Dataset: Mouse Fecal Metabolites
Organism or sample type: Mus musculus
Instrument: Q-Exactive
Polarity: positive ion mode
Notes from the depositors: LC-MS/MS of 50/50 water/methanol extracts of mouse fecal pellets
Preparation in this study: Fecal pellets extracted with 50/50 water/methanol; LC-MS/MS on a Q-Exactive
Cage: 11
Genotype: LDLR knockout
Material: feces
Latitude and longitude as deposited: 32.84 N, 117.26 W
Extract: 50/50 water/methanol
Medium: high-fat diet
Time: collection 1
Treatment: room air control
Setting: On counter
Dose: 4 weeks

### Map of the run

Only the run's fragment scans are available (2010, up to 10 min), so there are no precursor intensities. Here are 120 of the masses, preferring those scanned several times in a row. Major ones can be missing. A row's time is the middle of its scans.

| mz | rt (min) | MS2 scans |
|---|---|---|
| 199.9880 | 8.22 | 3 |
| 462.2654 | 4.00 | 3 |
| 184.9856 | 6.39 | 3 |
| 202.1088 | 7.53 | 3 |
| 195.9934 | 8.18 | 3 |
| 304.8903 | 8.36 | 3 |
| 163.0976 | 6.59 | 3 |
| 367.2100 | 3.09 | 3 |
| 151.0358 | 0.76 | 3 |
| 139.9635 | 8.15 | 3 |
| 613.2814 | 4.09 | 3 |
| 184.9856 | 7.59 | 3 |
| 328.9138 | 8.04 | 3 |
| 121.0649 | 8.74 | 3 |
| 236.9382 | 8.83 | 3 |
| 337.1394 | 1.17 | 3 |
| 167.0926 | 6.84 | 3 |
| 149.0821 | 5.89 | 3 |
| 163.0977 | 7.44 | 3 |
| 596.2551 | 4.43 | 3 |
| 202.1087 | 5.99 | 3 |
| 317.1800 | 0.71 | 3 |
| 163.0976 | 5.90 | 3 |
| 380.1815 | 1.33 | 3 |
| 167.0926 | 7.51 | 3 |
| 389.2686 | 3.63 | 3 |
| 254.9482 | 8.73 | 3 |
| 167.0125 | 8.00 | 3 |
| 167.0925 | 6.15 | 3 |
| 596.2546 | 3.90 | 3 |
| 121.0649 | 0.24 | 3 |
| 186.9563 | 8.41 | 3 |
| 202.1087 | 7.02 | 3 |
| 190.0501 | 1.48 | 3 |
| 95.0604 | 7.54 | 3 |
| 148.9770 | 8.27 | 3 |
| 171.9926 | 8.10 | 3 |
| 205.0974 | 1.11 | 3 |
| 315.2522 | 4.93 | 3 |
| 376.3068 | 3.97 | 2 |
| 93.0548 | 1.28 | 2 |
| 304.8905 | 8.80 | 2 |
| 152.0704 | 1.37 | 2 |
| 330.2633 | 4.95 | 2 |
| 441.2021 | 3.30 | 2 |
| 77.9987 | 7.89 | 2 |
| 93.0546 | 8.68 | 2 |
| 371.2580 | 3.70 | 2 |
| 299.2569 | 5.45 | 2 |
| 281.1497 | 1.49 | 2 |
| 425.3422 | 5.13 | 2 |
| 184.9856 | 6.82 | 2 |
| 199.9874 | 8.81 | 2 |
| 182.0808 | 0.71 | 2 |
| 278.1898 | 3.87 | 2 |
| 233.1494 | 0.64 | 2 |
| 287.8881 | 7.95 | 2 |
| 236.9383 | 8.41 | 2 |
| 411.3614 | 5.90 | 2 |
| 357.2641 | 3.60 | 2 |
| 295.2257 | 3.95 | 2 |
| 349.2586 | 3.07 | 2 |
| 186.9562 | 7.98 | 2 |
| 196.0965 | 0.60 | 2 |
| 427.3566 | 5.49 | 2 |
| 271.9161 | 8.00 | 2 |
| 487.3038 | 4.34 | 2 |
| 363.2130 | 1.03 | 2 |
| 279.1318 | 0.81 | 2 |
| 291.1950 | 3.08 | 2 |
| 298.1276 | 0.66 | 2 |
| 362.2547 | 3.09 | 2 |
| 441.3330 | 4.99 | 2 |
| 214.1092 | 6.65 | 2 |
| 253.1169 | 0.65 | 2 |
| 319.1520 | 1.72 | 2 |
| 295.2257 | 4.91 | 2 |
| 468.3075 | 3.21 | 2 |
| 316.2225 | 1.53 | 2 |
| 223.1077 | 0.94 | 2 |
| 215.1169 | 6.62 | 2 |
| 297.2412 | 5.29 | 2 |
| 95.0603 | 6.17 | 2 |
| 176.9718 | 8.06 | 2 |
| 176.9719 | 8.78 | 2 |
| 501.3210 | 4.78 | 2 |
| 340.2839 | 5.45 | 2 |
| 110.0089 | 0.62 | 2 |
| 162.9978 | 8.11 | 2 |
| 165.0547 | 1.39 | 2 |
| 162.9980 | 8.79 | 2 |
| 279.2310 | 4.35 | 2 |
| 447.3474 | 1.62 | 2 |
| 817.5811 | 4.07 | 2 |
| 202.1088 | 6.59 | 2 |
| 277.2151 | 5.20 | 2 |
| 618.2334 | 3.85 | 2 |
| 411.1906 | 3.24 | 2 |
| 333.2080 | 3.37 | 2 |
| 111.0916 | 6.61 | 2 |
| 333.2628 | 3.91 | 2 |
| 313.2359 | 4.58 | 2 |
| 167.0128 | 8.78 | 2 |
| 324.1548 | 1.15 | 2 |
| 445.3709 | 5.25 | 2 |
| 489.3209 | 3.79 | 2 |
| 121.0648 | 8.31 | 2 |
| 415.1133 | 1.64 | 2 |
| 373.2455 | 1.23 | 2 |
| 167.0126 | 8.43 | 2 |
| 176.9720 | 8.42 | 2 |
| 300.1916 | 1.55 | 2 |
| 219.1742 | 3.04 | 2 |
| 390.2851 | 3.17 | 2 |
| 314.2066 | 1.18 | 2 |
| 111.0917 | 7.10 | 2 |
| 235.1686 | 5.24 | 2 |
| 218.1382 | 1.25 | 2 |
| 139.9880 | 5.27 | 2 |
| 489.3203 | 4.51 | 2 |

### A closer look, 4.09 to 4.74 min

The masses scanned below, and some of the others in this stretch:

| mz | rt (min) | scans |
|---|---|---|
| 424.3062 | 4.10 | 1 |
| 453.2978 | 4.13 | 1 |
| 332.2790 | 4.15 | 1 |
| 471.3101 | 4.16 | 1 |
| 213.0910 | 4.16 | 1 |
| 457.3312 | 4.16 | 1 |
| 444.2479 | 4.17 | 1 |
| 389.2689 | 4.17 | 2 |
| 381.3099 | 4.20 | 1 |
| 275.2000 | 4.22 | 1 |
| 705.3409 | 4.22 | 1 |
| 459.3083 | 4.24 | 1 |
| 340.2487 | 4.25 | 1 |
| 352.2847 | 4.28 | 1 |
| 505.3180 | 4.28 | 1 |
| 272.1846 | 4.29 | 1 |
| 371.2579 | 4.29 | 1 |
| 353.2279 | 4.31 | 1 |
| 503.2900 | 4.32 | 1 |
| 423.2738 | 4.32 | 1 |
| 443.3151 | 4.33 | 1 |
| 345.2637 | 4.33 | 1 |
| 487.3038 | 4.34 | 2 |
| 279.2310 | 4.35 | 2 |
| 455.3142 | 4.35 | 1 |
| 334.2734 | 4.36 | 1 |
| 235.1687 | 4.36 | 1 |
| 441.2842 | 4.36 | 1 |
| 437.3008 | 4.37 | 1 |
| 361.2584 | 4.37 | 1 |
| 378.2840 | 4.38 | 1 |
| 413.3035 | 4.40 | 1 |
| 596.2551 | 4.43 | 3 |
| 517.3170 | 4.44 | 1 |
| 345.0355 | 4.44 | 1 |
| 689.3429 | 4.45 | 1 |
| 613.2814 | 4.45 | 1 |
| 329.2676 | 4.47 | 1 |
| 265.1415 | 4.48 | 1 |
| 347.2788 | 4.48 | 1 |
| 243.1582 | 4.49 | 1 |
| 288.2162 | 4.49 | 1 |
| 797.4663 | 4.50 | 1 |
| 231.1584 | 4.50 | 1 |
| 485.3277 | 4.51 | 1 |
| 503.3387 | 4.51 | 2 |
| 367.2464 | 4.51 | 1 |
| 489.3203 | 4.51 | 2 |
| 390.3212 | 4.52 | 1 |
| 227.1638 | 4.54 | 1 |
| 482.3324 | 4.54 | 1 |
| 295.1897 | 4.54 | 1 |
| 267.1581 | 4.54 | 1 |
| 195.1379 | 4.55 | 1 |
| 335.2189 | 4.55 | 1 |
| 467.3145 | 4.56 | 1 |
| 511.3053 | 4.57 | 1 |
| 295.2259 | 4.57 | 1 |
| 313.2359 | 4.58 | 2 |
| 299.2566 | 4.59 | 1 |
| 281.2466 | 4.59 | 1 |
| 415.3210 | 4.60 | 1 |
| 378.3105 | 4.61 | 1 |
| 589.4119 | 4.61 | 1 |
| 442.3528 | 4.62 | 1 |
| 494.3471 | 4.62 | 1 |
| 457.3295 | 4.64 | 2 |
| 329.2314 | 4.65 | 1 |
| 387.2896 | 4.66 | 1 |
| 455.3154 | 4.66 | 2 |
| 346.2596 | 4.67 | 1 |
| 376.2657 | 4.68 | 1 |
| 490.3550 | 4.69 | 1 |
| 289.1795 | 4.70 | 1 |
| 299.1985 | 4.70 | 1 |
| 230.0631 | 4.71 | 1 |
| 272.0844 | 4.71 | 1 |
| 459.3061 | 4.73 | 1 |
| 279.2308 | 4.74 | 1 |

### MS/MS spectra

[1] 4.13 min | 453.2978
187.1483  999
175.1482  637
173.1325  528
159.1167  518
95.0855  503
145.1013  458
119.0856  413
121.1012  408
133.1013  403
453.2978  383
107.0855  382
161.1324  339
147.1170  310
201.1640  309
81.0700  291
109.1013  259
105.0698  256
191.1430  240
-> Level 3: related to the [M+H]+ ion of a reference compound, CC1(C(=O)O)CCC2(C)CCC3(C)C(=C2C1)CC(=O)C1C2(C)CCC(=O)C(C)(C)C2CCC13C, with -CH4 (-16.0313 Da). (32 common, 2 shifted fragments) So [M+H]+ of C29H40O4. The formula is firmer than the structure.
Peaks: 81.0700 C6H9+; 95.0855 C7H11+; 105.0698 C8H9+; 107.0855 C8H11+; 109.1013 C8H13+; 119.0856 C9H11+; 121.1012 C9H13+; 133.1013 C10H13+; 145.1013 C11H13+; 147.1170 C11H15+; 159.1167 C12H15+; 161.1324 C12H17+; 173.1325 C13H17+; 175.1482 C13H19+; 187.1483 C14H19+; 453.2978 C29H41O4+ (precursor)

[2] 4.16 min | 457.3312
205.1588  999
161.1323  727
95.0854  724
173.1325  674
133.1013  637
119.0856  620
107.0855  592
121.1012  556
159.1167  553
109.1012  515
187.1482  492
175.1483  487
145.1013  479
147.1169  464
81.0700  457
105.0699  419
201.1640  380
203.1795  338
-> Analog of 3-Hydroxy-11-ursen-28,13-olide (CC1CCC23CCC4(C)C5(C)CCC6C(C)(C)C(O)CCC6(C)C5C=CC4(OC2=O)C3C1C); mass difference +1.9793, +O -CH2. 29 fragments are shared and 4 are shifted. That gives C29H44O4 ([M+H]+). The formula is firmer than the structure.
Peaks: 81.0700 C6H9+; 95.0854 C7H11+; 105.0699 C8H9+; 107.0855 C8H11+; 109.1012 C8H13+; 119.0856 C9H11+; 121.1012 C9H13+; 133.1013 C10H13+; 145.1013 C11H13+; 147.1169 C11H15+; 159.1167 C12H15+; 161.1323 C12H17+; 173.1325 C13H17+; 175.1483 C13H19+; 187.1482 C14H19+; 201.1640 C15H21+; 203.1795 C15H23+; 205.1588 C14H21O+

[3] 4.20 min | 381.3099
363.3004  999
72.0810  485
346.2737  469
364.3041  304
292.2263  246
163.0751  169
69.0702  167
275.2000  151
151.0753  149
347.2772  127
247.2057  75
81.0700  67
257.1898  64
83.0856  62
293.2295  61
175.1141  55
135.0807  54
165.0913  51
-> Ion C22H41N2O3+, likely [M+H]+ of C22H40N2O3; structure open. Confidence 0.94.
Peaks: 69.0702 C5H9+; 72.0810 C4H10N+; 81.0700 C6H9+; 83.0856 C6H11+; 135.0807 C9H11O+; 151.0753 C9H11O2+; 163.0751 C10H11O2+; 165.0913 C10H13O2+; 247.2057 C17H27O+; 292.2263 C18H30NO2+ (loss of C4H11NO); 346.2737 C22H36NO2+ (loss of H2O + NH3); 363.3004 C22H39N2O2+ (loss of H2O)

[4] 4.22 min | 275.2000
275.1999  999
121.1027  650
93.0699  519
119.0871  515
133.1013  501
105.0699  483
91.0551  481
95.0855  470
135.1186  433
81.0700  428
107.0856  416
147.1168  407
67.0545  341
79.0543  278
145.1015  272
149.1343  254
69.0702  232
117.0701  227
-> Ion formula C18H27O2+; adduct and structure open. Confidence 1.00.
Peaks: 67.0545 C5H7+; 69.0702 C5H9+; 79.0543 C6H7+; 81.0700 C6H9+; 91.0551 C7H7+; 93.0699 C7H9+; 95.0855 C7H11+; 105.0699 C8H9+; 107.0856 C8H11+; 117.0701 C9H9+; 133.1013 C10H13+; 145.1015 C11H13+; 147.1168 C11H15+; 275.1999 C18H27O2+ (precursor)

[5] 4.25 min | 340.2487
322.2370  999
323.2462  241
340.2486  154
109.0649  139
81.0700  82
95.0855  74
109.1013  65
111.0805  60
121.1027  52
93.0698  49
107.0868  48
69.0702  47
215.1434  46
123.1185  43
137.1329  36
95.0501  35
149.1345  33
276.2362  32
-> Ion C19H34NO4+, likely [M+H]+ of C19H33NO4; structure open. Confidence 0.90.
Peaks: 69.0702 C5H9+; 81.0700 C6H9+; 93.0698 C7H9+; 95.0855 C7H11+; 107.0868 C8H11+; 109.0649 C7H9O+; 109.1013 C8H13+; 111.0805 C7H11O+; 322.2370 C19H32NO3+ (loss of H2O); 340.2486 C19H34NO4+ (precursor)

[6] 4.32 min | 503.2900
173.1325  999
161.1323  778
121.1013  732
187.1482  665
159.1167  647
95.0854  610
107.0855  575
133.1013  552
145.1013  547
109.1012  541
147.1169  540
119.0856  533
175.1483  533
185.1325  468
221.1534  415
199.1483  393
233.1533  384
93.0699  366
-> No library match. Formula: undetermined. By mass alone: 173.1325 C13H17+, 161.1323 C12H17+, 159.1167 C12H15+, 147.1169 C11H15+, 145.1013 C11H13+, 133.1013 C10H13+, 121.1013 C9H13+, 119.0856 C9H11+, 109.1012 C8H13+, 107.0855 C8H11+, 95.0854 C7H11+, 93.0699 C7H9+.

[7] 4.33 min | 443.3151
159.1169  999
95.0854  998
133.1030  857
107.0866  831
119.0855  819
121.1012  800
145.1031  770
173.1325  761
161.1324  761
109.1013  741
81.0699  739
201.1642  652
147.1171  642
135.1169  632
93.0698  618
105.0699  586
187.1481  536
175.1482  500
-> Ion formula C28H43O4+; adduct and structure open. Confidence 1.00.
Peaks: 81.0699 C6H9+; 93.0698 C7H9+; 95.0854 C7H11+; 105.0699 C8H9+; 107.0866 C8H11+; 109.1013 C8H13+; 119.0855 C9H11+; 121.1012 C9H13+; 135.1169 C10H15+; 147.1171 C11H15+; 159.1169 C12H15+; 161.1324 C12H17+; 173.1325 C13H17+; 175.1482 C13H19+; 187.1481 C14H19+; 201.1642 C15H21+

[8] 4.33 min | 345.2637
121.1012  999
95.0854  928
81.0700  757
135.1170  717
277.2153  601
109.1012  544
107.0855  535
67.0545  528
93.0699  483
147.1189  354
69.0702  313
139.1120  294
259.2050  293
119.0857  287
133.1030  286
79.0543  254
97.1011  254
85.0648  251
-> Ion C19H37O5+, likely [M+H]+ of C19H36O5; structure open. Confidence 0.99. Likely class: Fatty Acyls.
Peaks: 67.0545 C5H7+; 69.0702 C5H9+; 79.0543 C6H7+; 81.0700 C6H9+; 85.0648 C5H9O+; 93.0699 C7H9+; 95.0854 C7H11+; 97.1011 C7H13+; 107.0855 C8H11+; 109.1012 C8H13+; 119.0857 C9H11+; 121.1012 C9H13+; 135.1170 C10H15+; 139.1120 C9H15O+; 259.2050 C18H27O+; 277.2153 C18H29O2+

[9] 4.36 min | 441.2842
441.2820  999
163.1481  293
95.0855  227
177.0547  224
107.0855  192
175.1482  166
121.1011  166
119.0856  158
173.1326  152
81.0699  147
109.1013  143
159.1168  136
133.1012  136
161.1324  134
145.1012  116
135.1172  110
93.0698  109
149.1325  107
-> Ion formula C24H41O7+; adduct and structure open. Another ion of the same compound would help confirm this. Confidence 0.92.
Peaks: 81.0699 C6H9+; 93.0698 C7H9+; 95.0855 C7H11+; 107.0855 C8H11+; 109.1013 C8H13+; 119.0856 C9H11+; 121.1011 C9H13+; 133.1012 C10H13+; 135.1172 C10H15+; 145.1012 C11H13+; 149.1325 C11H17+; 159.1168 C12H15+; 161.1324 C12H17+; 163.1481 C12H19+; 173.1326 C13H17+; 175.1482 C13H19+; 177.0547 C10H9O3+; 441.2820 C24H41O7+ (precursor)

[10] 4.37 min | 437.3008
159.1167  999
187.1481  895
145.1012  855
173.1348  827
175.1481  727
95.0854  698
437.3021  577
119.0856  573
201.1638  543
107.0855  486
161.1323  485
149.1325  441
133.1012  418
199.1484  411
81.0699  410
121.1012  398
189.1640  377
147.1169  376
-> Ion formula C29H41O3+; adduct and structure open. Confidence 1.00.
Peaks: 81.0699 C6H9+; 95.0854 C7H11+; 107.0855 C8H11+; 119.0856 C9H11+; 121.1012 C9H13+; 133.1012 C10H13+; 145.1012 C11H13+; 147.1169 C11H15+; 149.1325 C11H17+; 159.1167 C12H15+; 161.1323 C12H17+; 175.1481 C13H19+; 187.1481 C14H19+; 189.1640 C14H21+; 199.1484 C15H19+; 201.1638 C15H21+; 437.3021 C29H41O3+ (precursor)

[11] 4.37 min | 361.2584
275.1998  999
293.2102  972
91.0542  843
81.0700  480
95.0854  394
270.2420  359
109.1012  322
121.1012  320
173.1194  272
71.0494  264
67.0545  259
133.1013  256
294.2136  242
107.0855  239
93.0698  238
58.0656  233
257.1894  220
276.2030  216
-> Tentatively the lipid FA 18:1;O4 methyl ester (C19H36O6, [M+H]+). Confidence 0.58.
Peaks: 67.0545 C5H7+; 71.0494 C4H7O+; 81.0700 C6H9+; 91.0542 C7H7+; 93.0698 C7H9+; 95.0854 C7H11+; 107.0855 C8H11+; 109.1012 C8H13+; 121.1012 C9H13+; 133.1013 C10H13+; 257.1894 C18H25O+; 275.1998 C18H27O2+; 293.2102 C18H29O3+

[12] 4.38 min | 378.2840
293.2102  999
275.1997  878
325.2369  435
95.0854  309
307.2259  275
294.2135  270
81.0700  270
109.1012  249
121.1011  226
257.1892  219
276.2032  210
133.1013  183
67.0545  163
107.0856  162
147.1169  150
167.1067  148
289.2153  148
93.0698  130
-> Appears at about the same time as scan 11, and together they fit one molecule, C19H36O6, as [M+H]+ there and [M+NH4]+ here. So this ion is probably C19H40NO6+.
Peaks: 67.0545 C5H7+; 81.0700 C6H9+; 93.0698 C7H9+; 95.0854 C7H11+; 107.0856 C8H11+; 109.1012 C8H13+; 121.1011 C9H13+; 133.1013 C10H13+; 147.1169 C11H15+; 167.1067 C10H15O2+; 275.1997 C18H27O2+; 289.2153 C19H29O2+; 293.2102 C18H29O3+; 307.2259 C19H31O3+; 325.2369 C19H33O4+ (loss of 2 H2O + NH3)

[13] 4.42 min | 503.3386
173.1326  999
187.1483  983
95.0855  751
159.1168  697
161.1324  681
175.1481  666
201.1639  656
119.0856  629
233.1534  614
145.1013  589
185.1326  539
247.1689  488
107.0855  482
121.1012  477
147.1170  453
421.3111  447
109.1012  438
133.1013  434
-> Formula C30H46O6, ion [M+H]+. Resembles ilexgeninA (CC1CCC2(C(=O)O)CCC3(C)C(=CCC4C5(C)CCC(O)C(C)(C(=O)O)C5CCC43C)C2C1(C)O) but not peak for peak; possibly an isomer.
Peaks: 95.0855 C7H11+; 107.0855 C8H11+; 109.1012 C8H13+; 119.0856 C9H11+; 121.1012 C9H13+; 133.1013 C10H13+; 145.1013 C11H13+; 147.1170 C11H15+; 159.1168 C12H15+; 161.1324 C12H17+; 173.1326 C13H17+; 175.1481 C13H19+; 185.1326 C14H17+; 187.1483 C14H19+; 201.1639 C15H21+; 247.1689 C16H23O2+; 421.3111 C29H41O2+

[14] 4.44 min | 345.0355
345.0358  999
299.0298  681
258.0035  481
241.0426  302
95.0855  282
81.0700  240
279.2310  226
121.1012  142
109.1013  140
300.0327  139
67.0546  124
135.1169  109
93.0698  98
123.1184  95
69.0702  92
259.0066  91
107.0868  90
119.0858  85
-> Ion C16H13N2O3S2+, likely [M+H]+ of C16H12N2O3S2; structure open.

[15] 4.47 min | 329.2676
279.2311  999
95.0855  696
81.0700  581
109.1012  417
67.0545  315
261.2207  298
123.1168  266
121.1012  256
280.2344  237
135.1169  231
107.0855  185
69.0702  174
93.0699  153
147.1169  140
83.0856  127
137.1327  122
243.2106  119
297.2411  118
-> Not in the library, but it fragments like 8-hydroxy-8-(3-octyloxiran-2-yl)octanoic acid (CCCCCCCCC1OC1C(O)CCCCCCC(=O)O) offset by +14.0157 = +CH2. 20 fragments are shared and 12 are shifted. Likely C19H36O4, observed as [M+H]+. The formula is firmer than the structure.
Peaks: 81.0700 C6H9+; 83.0856 C6H11+; 93.0699 C7H9+; 95.0855 C7H11+; 107.0855 C8H11+; 109.1012 C8H13+; 121.1012 C9H13+; 123.1168 C9H15+; 135.1169 C10H15+; 137.1327 C10H17+; 147.1169 C11H15+; 243.2106 C18H27+; 261.2207 C18H29O+; 279.2311 C18H31O2+

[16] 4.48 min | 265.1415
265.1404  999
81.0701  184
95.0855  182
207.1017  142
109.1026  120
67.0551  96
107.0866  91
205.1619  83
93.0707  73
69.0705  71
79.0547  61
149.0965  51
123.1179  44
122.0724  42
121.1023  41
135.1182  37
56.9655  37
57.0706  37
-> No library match. Formula: undetermined. By mass alone: 135.1182 C10H15+, 123.1179 C9H15+, 121.1023 C9H13+, 109.1026 C8H13+, 107.0866 C8H11+, 95.0855 C7H11+, 93.0707 C7H9+, 81.0701 C6H9+, 79.0547 C6H7+, 69.0705 C5H9+, 67.0551 C5H7+, 57.0706 C4H9+.

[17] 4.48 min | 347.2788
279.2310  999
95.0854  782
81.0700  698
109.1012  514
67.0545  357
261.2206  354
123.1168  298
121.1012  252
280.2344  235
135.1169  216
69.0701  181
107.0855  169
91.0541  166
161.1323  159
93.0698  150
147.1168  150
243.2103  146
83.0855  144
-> Ion C19H39O5+, likely [M+H]+ of C19H38O5; structure open. Confidence 0.98.
Possible structures for C19H38O5 [M+H]+ (probability): methyl 9,10,18-trihydroxyoctadecanoate, COC(=O)CCCCCCCC(O)C(O)CCCCCCCCO: 4%; 9,18-dihydroxy-10-methoxyoctadecanoic acid, COC(CCCCCCCCO)C(O)CCCCCCCC(=O)O: 4%; 10,18-dihydroxy-9-methoxyoctadecanoic acid, COC(CCCCCCCC(=O)O)C(O)CCCCCCCCO: 4%; not listed: 88%
Peaks: 67.0545 C5H7+; 69.0701 C5H9+; 81.0700 C6H9+; 83.0855 C6H11+; 91.0541 C7H7+; 93.0698 C7H9+; 95.0854 C7H11+; 107.0855 C8H11+; 109.1012 C8H13+; 121.1012 C9H13+; 123.1168 C9H15+; 135.1169 C10H15+; 147.1168 C11H15+; 161.1323 C12H17+; 243.2103 C18H27+; 261.2206 C18H29O+; 279.2310 C18H31O2+

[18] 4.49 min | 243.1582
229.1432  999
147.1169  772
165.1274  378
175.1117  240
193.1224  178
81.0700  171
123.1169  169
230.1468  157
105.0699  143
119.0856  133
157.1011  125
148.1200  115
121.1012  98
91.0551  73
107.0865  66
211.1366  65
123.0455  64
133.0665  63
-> Tentatively the lipid FA 12:2;O2 methyl ester (C13H22O4, [M+H]+). Confidence 0.54.
Peaks: 81.0700 C6H9+; 91.0551 C7H7+; 105.0699 C8H9+; 107.0865 C8H11+; 119.0856 C9H11+; 121.1012 C9H13+; 123.1169 C9H15+; 147.1169 C11H15+; 157.1011 C12H13+; 165.1274 C11H17O+ (loss of C2H6O3); 175.1117 C12H15O+; 193.1224 C12H17O2+; 229.1432 C12H21O4+ (loss of CH2)

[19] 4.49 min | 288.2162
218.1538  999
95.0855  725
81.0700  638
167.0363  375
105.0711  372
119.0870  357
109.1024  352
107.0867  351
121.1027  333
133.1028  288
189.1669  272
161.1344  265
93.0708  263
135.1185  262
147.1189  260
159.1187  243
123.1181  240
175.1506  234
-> Ion formula C15H30NO4+; adduct and structure open. This scan alone may not settle the call. Confidence 0.97.
Peaks: 81.0700 C6H9+; 93.0708 C7H9+; 95.0855 C7H11+; 105.0711 C8H9+; 107.0867 C8H11+; 109.1024 C8H13+; 123.1181 C9H15+; 218.1538 C14H20NO+

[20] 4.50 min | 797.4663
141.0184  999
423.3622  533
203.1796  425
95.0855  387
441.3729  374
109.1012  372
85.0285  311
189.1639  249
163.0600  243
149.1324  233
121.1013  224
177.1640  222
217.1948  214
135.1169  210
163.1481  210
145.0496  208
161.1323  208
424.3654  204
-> Tentatively Soyasaponin III, CC1(C)CC(O)C2(C)CCC3(C)C(=CCC4C5(C)CCC(OC6OC(C(=O)O)C(O)C(O)C6OC6OC(CO)C(O)C(O)C6O)C(C)(CO)C5CCC43C)C2C1 or a related isomer (C42H68O14, [M+H]+). Confidence 0.52.
Possible structures for C42H68O14 [M+H]+ (probability): Soyasaponin III, CC1(C)CC(O)C2(C)CCC3(C)C(=CCC4C5(C)CCC(OC6OC(C(=O)O)C(O)C(O)C6OC6OC(CO)C(O)C(O)C6O)C(C)(CO)C5CCC43C)C2C1: 29%; not listed: 71%
Peaks: 85.0285 C4H5O2+; 95.0855 C7H11+; 109.1012 C8H13+; 121.1013 C9H13+; 135.1169 C10H15+; 141.0184 C6H5O4+; 145.0496 C6H9O4+; 149.1324 C11H17+; 161.1323 C12H17+; 163.0600 C6H11O5+; 163.1481 C12H19+; 177.1640 C13H21+; 189.1639 C14H21+; 203.1796 C15H23+; 217.1948 C16H25+; 423.3622 C30H47O+; 441.3729 C30H49O2+

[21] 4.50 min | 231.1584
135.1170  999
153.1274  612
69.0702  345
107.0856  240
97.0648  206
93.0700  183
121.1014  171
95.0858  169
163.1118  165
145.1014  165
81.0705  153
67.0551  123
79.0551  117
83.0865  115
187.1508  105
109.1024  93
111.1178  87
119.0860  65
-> Tentatively 11-methoxy-11-oxoundecanoic acid, COC(=O)CCCCCCCCCC(=O)O or a related isomer (C12H22O4, [M+H]+). Confidence 0.51.
Possible structures for C12H22O4 [M+H]+ (probability): 11-methoxy-11-oxoundecanoic acid, COC(=O)CCCCCCCCCC(=O)O: 22%; Dodecanedioic acid, O=C(O)CCCCCCCCCCC(=O)O: 13%; not listed: 65%
Peaks: 67.0551 C5H7+; 69.0702 C5H9+; 79.0551 C6H7+; 81.0705 C6H9+; 83.0865 C6H11+; 93.0700 C7H9+; 95.0858 C7H11+; 97.0648 C6H9O+; 107.0856 C8H11+; 109.1024 C8H13+; 111.1178 C8H15+; 119.0860 C9H11+; 121.1014 C9H13+; 135.1170 C10H15+; 145.1014 C11H13+; 153.1274 C10H17O+ (loss of C2H6O3); 163.1118 C11H15O+

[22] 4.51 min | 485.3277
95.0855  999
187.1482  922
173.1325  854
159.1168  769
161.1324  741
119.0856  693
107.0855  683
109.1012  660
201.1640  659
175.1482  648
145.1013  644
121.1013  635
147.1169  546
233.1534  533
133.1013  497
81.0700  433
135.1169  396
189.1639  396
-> Comes out with scan 13, and the two masses fit one molecule, C30H46O6, as [M+H]+ there and [M+H-H2O]+ here. So this ion is probably C30H45O5+.
Peaks: 81.0700 C6H9+; 95.0855 C7H11+; 107.0855 C8H11+; 109.1012 C8H13+; 119.0856 C9H11+; 121.1013 C9H13+; 133.1013 C10H13+; 135.1169 C10H15+; 145.1013 C11H13+; 147.1169 C11H15+; 159.1168 C12H15+; 161.1324 C12H17+; 173.1325 C13H17+; 175.1482 C13H19+; 187.1482 C14H19+; 189.1639 C14H21+; 201.1640 C15H21+; 233.1534 C15H21O2+

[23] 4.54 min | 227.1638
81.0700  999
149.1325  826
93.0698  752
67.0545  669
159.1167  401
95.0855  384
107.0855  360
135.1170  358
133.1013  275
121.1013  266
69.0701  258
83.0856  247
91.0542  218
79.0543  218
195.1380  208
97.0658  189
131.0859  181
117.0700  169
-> Ion C13H23O3+, likely [M+H]+ of C13H22O3; structure open. Confidence 0.77.
Peaks: 67.0545 C5H7+; 69.0701 C5H9+; 79.0543 C6H7+; 81.0700 C6H9+; 83.0856 C6H11+; 91.0542 C7H7+; 93.0698 C7H9+; 95.0855 C7H11+; 97.0658 C6H9O+; 107.0855 C8H11+; 117.0700 C9H9+; 121.1013 C9H13+; 131.0859 C10H11+; 133.1013 C10H13+; 135.1170 C10H15+ (loss of C3H8O3); 149.1325 C11H17+ (loss of C2H6O3); 159.1167 C12H15+; 195.1380 C12H19O2+ (loss of CH4O)

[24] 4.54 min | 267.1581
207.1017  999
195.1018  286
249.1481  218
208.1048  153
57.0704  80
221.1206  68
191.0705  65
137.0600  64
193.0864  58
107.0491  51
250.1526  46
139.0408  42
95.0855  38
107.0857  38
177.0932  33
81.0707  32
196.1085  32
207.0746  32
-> Ion C15H23O4+, likely [M+H]+ of C15H22O4; structure open. Confidence 0.95.
Peaks: 57.0704 C4H9+; 107.0491 C7H7O+; 137.0600 C8H9O2+; 193.0864 C11H13O3+ (loss of C4H10O); 195.1018 C11H15O3+ (loss of C4H8O); 207.1017 C12H15O3+ (loss of C3H8O); 249.1481 C15H21O3+ (loss of H2O)

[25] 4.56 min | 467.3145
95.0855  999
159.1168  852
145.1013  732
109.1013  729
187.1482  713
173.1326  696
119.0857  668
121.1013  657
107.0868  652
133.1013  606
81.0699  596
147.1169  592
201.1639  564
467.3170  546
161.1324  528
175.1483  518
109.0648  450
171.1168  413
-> Elutes with scan 13, and the two masses fit one molecule, C30H46O6, as [M+H]+ there and [M+H-2H2O]+ here. So this ion is probably C30H43O4+.
Peaks: 81.0699 C6H9+; 95.0855 C7H11+; 107.0868 C8H11+; 109.0648 C7H9O+; 109.1013 C8H13+; 119.0857 C9H11+; 121.1013 C9H13+; 133.1013 C10H13+; 145.1013 C11H13+; 147.1169 C11H15+; 159.1168 C12H15+; 161.1324 C12H17+; 171.1168 C13H15+; 173.1326 C13H17+; 175.1483 C13H19+; 187.1482 C14H19+; 201.1639 C15H21+; 467.3170 C30H43O4+ (precursor)

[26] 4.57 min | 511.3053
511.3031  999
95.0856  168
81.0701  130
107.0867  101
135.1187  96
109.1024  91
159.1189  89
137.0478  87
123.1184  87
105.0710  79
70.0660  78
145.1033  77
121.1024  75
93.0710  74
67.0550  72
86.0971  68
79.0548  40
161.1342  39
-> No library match. Formula: undetermined. By mass alone: 121.1024 C9H13+, 109.1024 C8H13+, 107.0867 C8H11+, 105.0710 C8H9+, 95.0856 C7H11+, 93.0710 C7H9+, 86.0971 C5H12N+, 81.0701 C6H9+, 79.0548 C6H7+, 70.0660 C4H8N+, 67.0550 C5H7+. Possible markers: 86.0971 (leucine or isoleucine immonium), 70.0660 (proline immonium).

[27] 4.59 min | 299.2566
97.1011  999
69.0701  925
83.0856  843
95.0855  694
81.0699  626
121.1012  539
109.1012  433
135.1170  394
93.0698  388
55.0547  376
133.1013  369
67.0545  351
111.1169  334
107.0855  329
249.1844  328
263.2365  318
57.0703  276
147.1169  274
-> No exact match. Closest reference: FA 18:2 ([M+H]+ 281.2475), shifted by +18.0106 (+H2O). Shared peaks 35, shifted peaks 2. Ion formula C18H35O3+. Reads as water added: a hydrated form, or a less dehydrated ion of the same compound. The link is tentative.
Peaks: 57.0703 C4H9+; 67.0545 C5H7+; 69.0701 C5H9+; 81.0699 C6H9+; 83.0856 C6H11+; 93.0698 C7H9+; 95.0855 C7H11+; 97.1011 C7H13+; 107.0855 C8H11+; 109.1012 C8H13+; 111.1169 C8H15+; 121.1012 C9H13+; 133.1013 C10H13+; 135.1170 C10H15+; 147.1169 C11H15+; 263.2365 C18H31O+ (loss of 2 H2O)

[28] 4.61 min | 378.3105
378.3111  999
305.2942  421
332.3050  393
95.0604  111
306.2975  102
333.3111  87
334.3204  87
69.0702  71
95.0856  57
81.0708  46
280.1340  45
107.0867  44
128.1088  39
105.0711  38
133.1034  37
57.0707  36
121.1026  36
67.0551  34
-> Ion C22H40N3O2+, likely [M+H]+ of C22H39N3O2; structure open. Confidence 0.79.
Peaks: 57.0707 C4H9+; 67.0551 C5H7+; 69.0702 C5H9+; 81.0708 C6H9+; 95.0604 C5H7N2+; 95.0856 C7H11+; 105.0711 C8H9+; 107.0867 C8H11+; 121.1026 C9H13+; 305.2942 C20H37N2+ (loss of C2H3NO2); 332.3050 C21H38N3+ (loss of CH2O2); 334.3204 C21H40N3+ (loss of CO2); 378.3111 C22H40N3O2+ (precursor)

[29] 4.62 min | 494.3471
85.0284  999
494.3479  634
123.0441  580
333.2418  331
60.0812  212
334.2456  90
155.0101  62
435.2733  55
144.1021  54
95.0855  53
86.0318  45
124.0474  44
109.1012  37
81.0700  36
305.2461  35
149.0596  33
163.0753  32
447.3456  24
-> Fragments are those of a acylcarnitine. Mass fits CAR 21:4;O2, C28H47NO6, as [M+H]+.
Peaks: 60.0812 C3H10N+; 85.0284 C4H5O2+; 95.0855 C7H11+; 123.0441 C7H7O2+; 144.1021 C7H14NO2+; 333.2418 C21H33O3+; 435.2733 C25H39O6+ (loss of C3H9N); 494.3479 C28H48NO6+ (precursor)

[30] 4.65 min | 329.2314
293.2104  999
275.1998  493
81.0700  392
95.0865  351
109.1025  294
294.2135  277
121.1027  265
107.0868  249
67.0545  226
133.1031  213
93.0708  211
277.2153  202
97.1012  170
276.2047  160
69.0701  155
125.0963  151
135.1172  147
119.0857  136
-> Ion formula C18H33O5+; adduct and structure open. Confidence 1.00.
Peaks: 67.0545 C5H7+; 69.0701 C5H9+; 81.0700 C6H9+; 93.0708 C7H9+; 95.0865 C7H11+; 97.1012 C7H13+; 107.0868 C8H11+; 109.1025 C8H13+; 119.0857 C9H11+; 125.0963 C8H13O+; 135.1172 C10H15+; 275.1998 C18H27O2+ (loss of 3 H2O); 293.2104 C18H29O3+ (loss of 2 H2O)

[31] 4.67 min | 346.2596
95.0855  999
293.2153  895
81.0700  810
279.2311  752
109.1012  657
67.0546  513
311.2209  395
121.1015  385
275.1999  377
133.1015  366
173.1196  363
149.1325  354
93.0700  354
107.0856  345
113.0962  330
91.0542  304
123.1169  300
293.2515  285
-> Ion formula C18H36NO5+; adduct and structure open. Confidence 1.00.
Peaks: 67.0546 C5H7+; 81.0700 C6H9+; 91.0542 C7H7+; 93.0700 C7H9+; 95.0855 C7H11+; 107.0856 C8H11+; 109.1012 C8H13+; 113.0962 C7H13O+; 121.1015 C9H13+; 123.1169 C9H15+; 133.1015 C10H13+; 149.1325 C11H17+; 275.1999 C18H27O2+; 311.2209 C18H31O4+ (loss of H2O + NH3)

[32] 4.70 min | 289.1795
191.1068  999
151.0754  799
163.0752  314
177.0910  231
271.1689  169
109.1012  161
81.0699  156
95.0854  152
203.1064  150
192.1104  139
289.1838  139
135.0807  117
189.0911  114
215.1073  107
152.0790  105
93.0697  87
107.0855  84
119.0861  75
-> Ion formula C18H25O3+; adduct and structure open. Confidence 0.99.
Peaks: 81.0699 C6H9+; 93.0697 C7H9+; 95.0854 C7H11+; 107.0855 C8H11+; 109.1012 C8H13+; 119.0861 C9H11+; 135.0807 C9H11O+; 151.0754 C9H11O2+; 163.0752 C10H11O2+; 177.0910 C11H13O2+; 189.0911 C12H13O2+; 191.1068 C12H15O2+ (loss of C6H10O); 203.1064 C13H15O2+ (loss of C5H10O); 215.1073 C14H15O2+ (loss of C4H10O); 271.1689 C18H23O2+ (loss of H2O)

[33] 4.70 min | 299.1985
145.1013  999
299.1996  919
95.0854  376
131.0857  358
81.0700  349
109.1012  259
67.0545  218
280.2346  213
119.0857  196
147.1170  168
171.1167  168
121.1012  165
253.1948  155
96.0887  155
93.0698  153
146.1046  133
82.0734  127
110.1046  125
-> Ion formula C20H27O2+; adduct and structure open. Confidence 1.00.
Peaks: 67.0545 C5H7+; 81.0700 C6H9+; 93.0698 C7H9+; 95.0854 C7H11+; 109.1012 C8H13+; 119.0857 C9H11+; 121.1012 C9H13+; 131.0857 C10H11+; 145.1013 C11H13+; 147.1170 C11H15+; 171.1167 C13H15+; 253.1948 C19H25+ (loss of CH2O2); 299.1996 C20H27O2+ (precursor)

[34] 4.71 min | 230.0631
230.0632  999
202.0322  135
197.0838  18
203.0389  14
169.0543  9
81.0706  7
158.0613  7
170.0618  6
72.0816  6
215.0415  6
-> Ion C13H12NOS+, likely [M+H]+ of C13H11NOS; structure open. Confidence 0.91.
Possible structures for C13H11NOS [M+H]+ (probability): CCN1C(=O)c2cccc3c(S)ccc1c23 (in silico): 13%; not listed: 87%
Peaks: 158.0613 C10H8NO+ (loss of C3H4S); 202.0322 C11H8NOS+ (loss of C2H4); 230.0632 C13H12NOS+ (precursor)

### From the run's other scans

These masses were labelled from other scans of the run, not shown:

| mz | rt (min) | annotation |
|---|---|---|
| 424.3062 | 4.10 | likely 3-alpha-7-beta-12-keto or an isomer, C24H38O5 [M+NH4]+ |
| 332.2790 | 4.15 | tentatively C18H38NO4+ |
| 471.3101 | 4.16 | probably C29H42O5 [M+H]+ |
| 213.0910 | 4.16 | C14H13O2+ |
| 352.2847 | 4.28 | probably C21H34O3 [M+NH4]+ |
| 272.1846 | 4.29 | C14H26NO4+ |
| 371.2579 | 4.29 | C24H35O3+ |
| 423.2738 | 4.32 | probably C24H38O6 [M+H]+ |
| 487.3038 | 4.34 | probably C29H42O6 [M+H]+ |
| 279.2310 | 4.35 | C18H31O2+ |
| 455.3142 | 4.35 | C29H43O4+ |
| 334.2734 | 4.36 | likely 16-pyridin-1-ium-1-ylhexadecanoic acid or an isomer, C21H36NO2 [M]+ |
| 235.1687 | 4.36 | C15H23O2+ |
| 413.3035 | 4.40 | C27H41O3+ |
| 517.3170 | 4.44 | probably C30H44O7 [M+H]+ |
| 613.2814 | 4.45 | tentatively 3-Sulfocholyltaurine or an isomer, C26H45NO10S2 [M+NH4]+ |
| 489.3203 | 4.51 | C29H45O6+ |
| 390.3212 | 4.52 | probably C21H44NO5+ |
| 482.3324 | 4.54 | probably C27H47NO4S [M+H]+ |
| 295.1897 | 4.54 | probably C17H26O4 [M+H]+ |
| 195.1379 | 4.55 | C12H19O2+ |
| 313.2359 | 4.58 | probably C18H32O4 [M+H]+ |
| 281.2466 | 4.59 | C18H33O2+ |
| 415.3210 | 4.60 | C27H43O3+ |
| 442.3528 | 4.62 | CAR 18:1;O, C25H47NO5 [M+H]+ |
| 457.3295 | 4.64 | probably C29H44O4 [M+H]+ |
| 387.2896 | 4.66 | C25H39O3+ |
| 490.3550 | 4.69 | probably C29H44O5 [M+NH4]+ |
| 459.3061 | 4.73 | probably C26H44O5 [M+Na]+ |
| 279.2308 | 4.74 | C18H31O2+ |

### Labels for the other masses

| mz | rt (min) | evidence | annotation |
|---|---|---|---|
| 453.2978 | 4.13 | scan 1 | probably C29H40O4 [M+H]+ |
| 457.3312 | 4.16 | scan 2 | probably C29H44O4 [M+H]+ |
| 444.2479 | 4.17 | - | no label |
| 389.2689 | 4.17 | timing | probably [M+H-H2O]+ of the molecule that gives 424.3062 (likely 3-alpha-7-beta-12-keto or an isomer) |
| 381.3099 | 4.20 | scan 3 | probably C22H40N2O3 [M+H]+ |
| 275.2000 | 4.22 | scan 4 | C18H27O2+ |
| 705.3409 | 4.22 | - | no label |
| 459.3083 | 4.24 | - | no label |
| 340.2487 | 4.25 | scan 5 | probably C19H33NO4 [M+H]+ |
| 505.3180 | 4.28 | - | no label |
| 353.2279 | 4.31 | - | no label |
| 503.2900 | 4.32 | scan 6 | no label |
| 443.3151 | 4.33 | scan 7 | C28H43O4+ |
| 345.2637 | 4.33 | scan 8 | probably C19H36O5 [M+H]+ |
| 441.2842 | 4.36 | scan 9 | probably C24H41O7+ |
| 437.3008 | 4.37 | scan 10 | C29H41O3+ |
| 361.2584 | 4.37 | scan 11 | tentatively FA 18:1;O4 methyl ester, C19H36O6 [M+H]+ |
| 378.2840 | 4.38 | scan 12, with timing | probably [M+NH4]+ of the molecule that gives 361.2584 (tentatively FA 18:1;O4 methyl ester) |
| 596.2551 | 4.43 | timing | probably [M+H]+ of the molecule that gives 613.2814 (tentatively 3-Sulfocholyltaurine or an isomer) |
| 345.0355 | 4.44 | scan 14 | probably C16H12N2O3S2 [M+H]+ |
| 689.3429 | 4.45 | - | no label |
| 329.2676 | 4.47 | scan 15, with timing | probably [M+H-H2O]+ of the molecule that gives 347.2788 (C19H38O5) |
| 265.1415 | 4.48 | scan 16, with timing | probably [M+Na]+ of the molecule that gives 243.1582 (tentatively FA 12:2;O2 methyl ester) |
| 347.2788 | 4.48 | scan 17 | probably C19H38O5 [M+H]+ |
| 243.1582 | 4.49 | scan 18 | tentatively FA 12:2;O2 methyl ester, C13H22O4 [M+H]+ |
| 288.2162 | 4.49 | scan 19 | probably C15H30NO4+ |
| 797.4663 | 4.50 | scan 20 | tentatively Soyasaponin III or an isomer, C42H68O14 [M+H]+ |
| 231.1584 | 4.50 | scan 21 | tentatively 11-methoxy-11-oxoundecanoic acid or an isomer, C12H22O4 [M+H]+ |
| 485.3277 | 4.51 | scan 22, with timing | probably [M+H-H2O]+ of the molecule that gives 503.3387 (tentatively ilexgeninA or an isomer) |
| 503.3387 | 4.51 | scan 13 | tentatively ilexgeninA or an isomer, C30H46O6 [M+H]+ |
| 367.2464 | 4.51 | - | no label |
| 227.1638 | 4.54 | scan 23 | probably C13H22O3 [M+H]+ |
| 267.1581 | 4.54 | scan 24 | probably C15H22O4 [M+H]+ |
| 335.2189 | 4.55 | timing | probably [M+Na]+ of the molecule that gives 313.2359 (C18H32O4) |
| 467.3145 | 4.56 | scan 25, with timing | probably [M+H-2H2O]+ of the molecule that gives 503.3387 (tentatively ilexgeninA or an isomer) |
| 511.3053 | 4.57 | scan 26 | no label |
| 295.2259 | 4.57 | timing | probably [M+H-H2O]+ of the molecule that gives 313.2359 (C18H32O4) |
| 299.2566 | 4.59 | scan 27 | C18H35O3+ |
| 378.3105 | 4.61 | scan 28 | probably C22H39N3O2 [M+H]+ |
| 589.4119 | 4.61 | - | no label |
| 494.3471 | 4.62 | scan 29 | CAR 21:4;O2, C28H47NO6 [M+H]+ |
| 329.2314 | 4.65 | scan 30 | C18H33O5+ |
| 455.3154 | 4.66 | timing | probably [M+H-H2O]+ of the molecule that gives 490.3550 (C29H44O5) |
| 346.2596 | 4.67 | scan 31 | C18H36NO5+ |
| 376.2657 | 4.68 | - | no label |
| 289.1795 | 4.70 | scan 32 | C18H25O3+ |
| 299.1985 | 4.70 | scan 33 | C20H27O2+ |
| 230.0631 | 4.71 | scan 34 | probably C13H11NOS [M+H]+ |
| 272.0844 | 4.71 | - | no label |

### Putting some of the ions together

- At 4.10 min, 2 masses probably come from one molecule, likely 3-alpha-7-beta-12-keto or an isomer (C24H38O5): 424.3062 [M+NH4]+ and 389.2689 [M+H-H2O]+.
- At 4.37 min, 2 masses probably come from one molecule, tentatively FA 18:1;O4 methyl ester (C19H36O6): 361.2584 [M+H]+ and 378.2840 [M+NH4]+.
- At 4.45 min, 2 masses probably come from one molecule, tentatively 3-Sulfocholyltaurine or an isomer (C26H45NO10S2): 613.2814 [M+NH4]+ and 596.2551 [M+H]+.
- At 4.48 min, 2 masses probably come from one molecule, C19H38O5: 347.2788 [M+H]+ and 329.2676 [M+H-H2O]+.
- At 4.49 min, 2 masses probably come from one molecule, tentatively FA 12:2;O2 methyl ester (C13H22O4): 243.1582 [M+H]+ and 265.1415 [M+Na]+.
- At 4.51 min, 3 masses probably come from one molecule, tentatively ilexgeninA or an isomer (C30H46O6): 503.3387 [M+H]+, 485.3277 [M+H-H2O]+ and 467.3145 [M+H-2H2O]+.
- At 4.58 min, 3 masses probably come from one molecule, C18H32O4: 313.2359 [M+H]+, 335.2189 [M+Na]+ and 295.2259 [M+H-H2O]+.
- At 4.69 min, 2 masses probably come from one molecule, C29H44O5: 490.3550 [M+NH4]+ and 455.3154 [M+H-H2O]+.